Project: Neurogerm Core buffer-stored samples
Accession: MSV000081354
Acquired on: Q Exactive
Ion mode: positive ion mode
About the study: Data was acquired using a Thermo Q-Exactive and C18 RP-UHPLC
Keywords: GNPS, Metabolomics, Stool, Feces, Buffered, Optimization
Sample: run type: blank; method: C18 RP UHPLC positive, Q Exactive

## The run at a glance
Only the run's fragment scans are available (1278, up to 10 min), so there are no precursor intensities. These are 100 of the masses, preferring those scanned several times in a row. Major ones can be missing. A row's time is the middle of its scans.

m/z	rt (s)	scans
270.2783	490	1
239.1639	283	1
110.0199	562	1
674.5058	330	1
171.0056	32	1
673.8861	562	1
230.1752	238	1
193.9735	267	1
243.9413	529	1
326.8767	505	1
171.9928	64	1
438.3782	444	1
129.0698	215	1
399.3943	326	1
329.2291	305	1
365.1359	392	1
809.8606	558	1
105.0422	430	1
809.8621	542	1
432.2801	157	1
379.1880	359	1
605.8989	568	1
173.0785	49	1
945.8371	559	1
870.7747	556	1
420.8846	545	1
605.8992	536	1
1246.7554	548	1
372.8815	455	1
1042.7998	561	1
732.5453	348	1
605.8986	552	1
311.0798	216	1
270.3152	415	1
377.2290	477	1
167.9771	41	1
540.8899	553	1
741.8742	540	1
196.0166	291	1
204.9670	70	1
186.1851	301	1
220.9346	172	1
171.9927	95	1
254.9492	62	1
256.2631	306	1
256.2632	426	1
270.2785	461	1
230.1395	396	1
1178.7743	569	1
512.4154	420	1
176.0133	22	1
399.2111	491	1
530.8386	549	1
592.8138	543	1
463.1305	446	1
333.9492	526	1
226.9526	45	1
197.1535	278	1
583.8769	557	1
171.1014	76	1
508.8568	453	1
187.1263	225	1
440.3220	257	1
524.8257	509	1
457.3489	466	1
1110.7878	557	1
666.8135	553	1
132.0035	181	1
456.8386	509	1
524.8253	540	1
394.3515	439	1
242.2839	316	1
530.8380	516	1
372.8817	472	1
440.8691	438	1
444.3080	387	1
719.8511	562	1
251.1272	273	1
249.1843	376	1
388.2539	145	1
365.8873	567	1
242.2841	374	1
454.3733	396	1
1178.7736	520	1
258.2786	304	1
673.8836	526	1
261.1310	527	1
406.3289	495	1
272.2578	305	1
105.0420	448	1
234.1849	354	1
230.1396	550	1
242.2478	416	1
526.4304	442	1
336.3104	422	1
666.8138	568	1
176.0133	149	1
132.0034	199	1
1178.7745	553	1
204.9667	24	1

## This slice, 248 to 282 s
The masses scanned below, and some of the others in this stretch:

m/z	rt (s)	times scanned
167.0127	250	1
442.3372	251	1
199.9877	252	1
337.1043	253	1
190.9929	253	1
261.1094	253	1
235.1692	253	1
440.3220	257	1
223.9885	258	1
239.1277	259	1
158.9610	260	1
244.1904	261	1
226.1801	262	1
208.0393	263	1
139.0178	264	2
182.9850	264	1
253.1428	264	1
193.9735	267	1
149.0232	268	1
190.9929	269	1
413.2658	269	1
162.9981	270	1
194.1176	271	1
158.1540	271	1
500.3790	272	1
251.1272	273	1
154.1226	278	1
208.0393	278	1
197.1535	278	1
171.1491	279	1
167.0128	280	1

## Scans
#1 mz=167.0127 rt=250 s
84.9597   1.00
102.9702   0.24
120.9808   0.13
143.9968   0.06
Likely inorganic or metal-containing ion.

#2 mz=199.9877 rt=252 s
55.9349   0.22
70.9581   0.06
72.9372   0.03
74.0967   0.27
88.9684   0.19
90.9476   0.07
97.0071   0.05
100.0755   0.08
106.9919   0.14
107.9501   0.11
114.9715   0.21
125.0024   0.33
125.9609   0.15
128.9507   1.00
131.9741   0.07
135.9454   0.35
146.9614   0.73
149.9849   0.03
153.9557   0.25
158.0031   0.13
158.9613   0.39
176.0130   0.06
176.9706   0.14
Likely inorganic or metal-containing ion.

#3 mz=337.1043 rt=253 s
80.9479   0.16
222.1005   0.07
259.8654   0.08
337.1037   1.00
Tentative composition C18H18NaO5+.

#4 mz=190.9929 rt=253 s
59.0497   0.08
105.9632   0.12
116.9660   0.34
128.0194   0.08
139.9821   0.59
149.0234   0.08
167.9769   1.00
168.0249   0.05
Likely inorganic or metal-containing ion.

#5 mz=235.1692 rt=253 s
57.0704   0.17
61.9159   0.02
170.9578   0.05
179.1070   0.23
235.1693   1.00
Tentatively 3,5-Ditert-butyl-4-hydroxybenzaldehyde, CC(C)(C)c1cc(C=O)cc(C(C)(C)C)c1O (C15H22O2, [M+H]+).
Peak assignments: 235.1693 C15H23O2+ precursor; 179.1070 C11H15O2+ loss of C4H8; 57.0704 C4H9+ loss of C11H14O2
Candidates for C15H22O2 [M+H]+, with the chance of each: 3,5-Ditert-butyl-4-hydroxybenzaldehyde, CC(C)(C)c1cc(C=O)cc(C(C)(C)C)c1O 69%; 3,5-Di-tert-butylsalicylaldehyde, CC(C)(C)c1cc(C=O)c(O)c(C(C)(C)C)c1 19%; 3,5-Di-tert-butylbenzoic acid, CC(C)(C)c1cc(C(=O)O)cc(C(C)(C)C)c1 3%; none of these 9%

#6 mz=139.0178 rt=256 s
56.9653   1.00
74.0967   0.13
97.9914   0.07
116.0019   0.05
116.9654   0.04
Likely inorganic or metal-containing ion.

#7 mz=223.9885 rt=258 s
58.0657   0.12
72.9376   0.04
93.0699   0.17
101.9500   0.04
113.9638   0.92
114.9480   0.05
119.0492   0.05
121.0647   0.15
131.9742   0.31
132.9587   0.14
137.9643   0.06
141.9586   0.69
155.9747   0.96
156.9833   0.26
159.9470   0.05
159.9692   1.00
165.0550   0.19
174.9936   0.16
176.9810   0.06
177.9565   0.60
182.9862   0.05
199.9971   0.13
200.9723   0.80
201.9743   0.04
Likely inorganic or metal-containing ion.

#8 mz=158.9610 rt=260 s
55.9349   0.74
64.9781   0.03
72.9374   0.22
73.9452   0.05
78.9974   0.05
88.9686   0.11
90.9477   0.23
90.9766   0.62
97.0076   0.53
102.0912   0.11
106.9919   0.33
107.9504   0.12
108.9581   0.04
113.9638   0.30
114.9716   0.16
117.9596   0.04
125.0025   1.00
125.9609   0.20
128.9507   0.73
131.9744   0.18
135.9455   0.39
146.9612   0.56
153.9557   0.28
Likely inorganic or metal-containing ion.

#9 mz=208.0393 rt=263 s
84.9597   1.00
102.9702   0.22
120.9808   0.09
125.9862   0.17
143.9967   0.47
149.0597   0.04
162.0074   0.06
Probably not a sample metabolite as such: calcium adduct ion, CaC7H10N3O2+.

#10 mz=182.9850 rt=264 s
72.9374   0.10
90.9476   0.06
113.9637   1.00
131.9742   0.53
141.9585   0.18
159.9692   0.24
Likely inorganic or metal-containing ion.

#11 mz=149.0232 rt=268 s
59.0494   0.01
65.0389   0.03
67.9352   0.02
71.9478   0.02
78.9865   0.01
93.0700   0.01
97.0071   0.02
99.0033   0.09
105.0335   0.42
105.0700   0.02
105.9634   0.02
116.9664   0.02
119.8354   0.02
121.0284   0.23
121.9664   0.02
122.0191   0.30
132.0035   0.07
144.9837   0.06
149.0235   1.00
Composition C8H5O3+; not identified further. A better scan would help confirm this.
Peak assignments: 149.0235 C8H5O3+ precursor; 121.0284 C7H5O2+ loss of CO; 105.0335 C7H5O+ loss of CO2; 65.0389 C5H5+ loss of C3O3

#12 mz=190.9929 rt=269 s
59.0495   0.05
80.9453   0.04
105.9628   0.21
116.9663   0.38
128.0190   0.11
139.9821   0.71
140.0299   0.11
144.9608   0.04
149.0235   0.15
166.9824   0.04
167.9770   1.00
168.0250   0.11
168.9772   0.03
Likely inorganic or metal-containing ion.

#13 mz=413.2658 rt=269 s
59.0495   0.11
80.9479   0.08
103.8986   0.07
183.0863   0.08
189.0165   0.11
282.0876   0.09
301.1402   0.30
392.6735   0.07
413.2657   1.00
Tentatively Dioctyl Phthalate, CCCCCCCCOC(=O)c1ccccc1C(=O)OCCCCCCCC or a related isomer (C24H38O4, [M+Na]+). Likely class: Benzene and substituted derivatives.
Peak assignments: 413.2657 C24H38NaO4+ precursor; 301.1402 C16H22NaO4+ loss of C8H16; 189.0165 C8H6NaO4+; 59.0495 C3H7O+

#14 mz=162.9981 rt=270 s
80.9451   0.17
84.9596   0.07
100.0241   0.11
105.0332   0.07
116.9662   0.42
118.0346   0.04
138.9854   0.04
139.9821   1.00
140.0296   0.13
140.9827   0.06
Likely inorganic or metal-containing ion.

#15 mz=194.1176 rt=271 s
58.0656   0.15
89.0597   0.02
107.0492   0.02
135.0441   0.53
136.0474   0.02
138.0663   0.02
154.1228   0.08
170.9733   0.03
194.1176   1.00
Tentatively (4-carboxyphenyl)methyl-trimethylazanium, C[N+](C)(C)Cc1ccc(C(=O)O)cc1 (C11H16NO2, [M]+).
Peak assignments: 194.1176 C11H16NO2+ precursor; 135.0441 C8H7O2+ loss of C3H9N; 107.0492 C7H7O+ loss of C4H9NO; 58.0656 C3H8N+ loss of C8H8O2
Candidates for C11H16NO2 [M]+, with the chance of each: (4-carboxyphenyl)methyl-trimethylazanium, C[N+](C)(C)Cc1ccc(C(=O)O)cc1 56%; (3-carboxyphenyl)methyl-trimethylazanium, C[N+](C)(C)Cc1cccc(C(=O)O)c1 6%; none of these 38%

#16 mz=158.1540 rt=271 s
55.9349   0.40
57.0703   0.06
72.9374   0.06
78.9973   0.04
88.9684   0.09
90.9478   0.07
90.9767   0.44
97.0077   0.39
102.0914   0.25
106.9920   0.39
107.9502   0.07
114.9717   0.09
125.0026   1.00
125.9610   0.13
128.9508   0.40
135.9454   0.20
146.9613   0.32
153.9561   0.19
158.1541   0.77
C9H20NO+; most likely C9H19NO as [M+H]+. No structure assigned. Some main peaks are unassigned, so the spectrum may be mixed.

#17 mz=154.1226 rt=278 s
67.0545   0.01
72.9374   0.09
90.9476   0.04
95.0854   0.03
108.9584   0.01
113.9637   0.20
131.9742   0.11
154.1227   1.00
Composition C9H16NO+; not identified further.

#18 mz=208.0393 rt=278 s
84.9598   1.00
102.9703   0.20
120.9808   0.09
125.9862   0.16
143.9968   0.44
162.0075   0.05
Probably not a sample metabolite as such: calcium adduct ion, CaC7H10N3O2+.

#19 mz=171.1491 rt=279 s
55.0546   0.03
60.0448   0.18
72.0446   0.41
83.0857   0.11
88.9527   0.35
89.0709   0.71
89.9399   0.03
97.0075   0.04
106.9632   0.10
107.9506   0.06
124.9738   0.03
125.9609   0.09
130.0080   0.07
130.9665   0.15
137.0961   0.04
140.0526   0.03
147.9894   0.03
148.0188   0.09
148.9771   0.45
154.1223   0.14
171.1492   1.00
C9H19N2O+; most likely C9H18N2O as [M+H]+. No structure assigned.
Peak assignments: 171.1492 C9H19N2O+ precursor; 154.1223 C9H16NO+ loss of NH3; 89.0709 C3H9N2O+ loss of C6H10; 83.0857 C6H11+ loss of C3H8N2O; 72.0446 C3H6NO+ loss of C6H13N; 60.0448 C2H6NO+ loss of C7H13N
Candidates for C9H18N2O [M+H]+, with the chance of each: 3-Cyclohexyl-1,1-dimethylurea, CN(C)C(=O)NC1CCCCC1 15%; 1-Cyclohexyl-3-ethylurea, CCNC(=O)NC1CCCCC1 4%; none of these 81%

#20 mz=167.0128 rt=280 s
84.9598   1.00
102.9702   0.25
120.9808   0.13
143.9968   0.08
Likely inorganic or metal-containing ion.

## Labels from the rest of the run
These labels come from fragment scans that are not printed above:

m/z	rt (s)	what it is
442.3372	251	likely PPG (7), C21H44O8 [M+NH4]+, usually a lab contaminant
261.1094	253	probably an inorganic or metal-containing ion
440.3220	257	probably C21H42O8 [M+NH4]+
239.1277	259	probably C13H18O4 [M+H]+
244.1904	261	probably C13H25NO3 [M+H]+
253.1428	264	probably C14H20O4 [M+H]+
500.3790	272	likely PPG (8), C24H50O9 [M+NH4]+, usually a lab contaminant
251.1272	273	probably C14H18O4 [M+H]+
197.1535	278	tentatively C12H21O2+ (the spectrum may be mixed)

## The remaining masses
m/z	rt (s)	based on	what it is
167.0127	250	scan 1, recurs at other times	probably an inorganic or metal-containing ion (perhaps background, or a peak's tail)
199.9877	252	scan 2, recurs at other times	probably an inorganic or metal-containing ion (perhaps background, or a peak's tail)
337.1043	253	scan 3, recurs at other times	tentatively C18H18NaO5+ (perhaps background, or a peak's tail)
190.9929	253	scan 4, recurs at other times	probably an inorganic or metal-containing ion (perhaps background, or a peak's tail)
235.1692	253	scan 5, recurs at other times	tentatively 3,5-Ditert-butyl-4-hydroxybenzaldehyde, C15H22O2 [M+H]+, usually a lab contaminant (perhaps background, or a peak's tail)
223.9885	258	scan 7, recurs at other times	probably an inorganic or metal-containing ion (perhaps background, or a peak's tail)
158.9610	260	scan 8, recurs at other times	probably an inorganic or metal-containing ion (perhaps background, or a peak's tail)
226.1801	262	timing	probably [M+H-H2O]+ of the molecule that gives 244.1904 (C13H25NO3)
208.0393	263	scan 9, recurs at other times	probably a calcium adduct ion (perhaps background, or a peak's tail)
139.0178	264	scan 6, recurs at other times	probably an inorganic or metal-containing ion (perhaps background, or a peak's tail)
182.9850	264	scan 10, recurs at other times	probably an inorganic or metal-containing ion (perhaps background, or a peak's tail)
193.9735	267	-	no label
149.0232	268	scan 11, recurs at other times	probably C8H5O3+ (perhaps background, or a peak's tail)
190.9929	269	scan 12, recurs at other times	probably an inorganic or metal-containing ion (perhaps background, or a peak's tail)
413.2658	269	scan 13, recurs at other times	tentatively Dioctyl Phthalate or an isomer, C24H38O4 [M+Na]+, usually a lab contaminant (perhaps background, or a peak's tail)
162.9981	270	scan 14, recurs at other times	probably an inorganic or metal-containing ion (perhaps background, or a peak's tail)
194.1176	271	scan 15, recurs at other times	tentatively (4-carboxyphenyl)methyl-trimethylazanium, C11H16NO2 [M]+, usually a lab contaminant (perhaps background, or a peak's tail)
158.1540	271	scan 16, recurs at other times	probably C9H19NO [M+H]+ (the spectrum may be mixed) (perhaps background, or a peak's tail)
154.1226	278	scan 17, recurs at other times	probably C9H16NO+ (perhaps background, or a peak's tail)
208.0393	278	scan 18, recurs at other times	probably a calcium adduct ion (perhaps background, or a peak's tail)
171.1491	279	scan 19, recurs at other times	probably C9H18N2O [M+H]+ (perhaps background, or a peak's tail)
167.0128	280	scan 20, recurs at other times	probably an inorganic or metal-containing ion (perhaps background, or a peak's tail)

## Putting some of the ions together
- At 261 s, 2 masses probably come from one molecule, C13H25NO3: 244.1904 [M+H]+ and 226.1801 [M+H-H2O]+.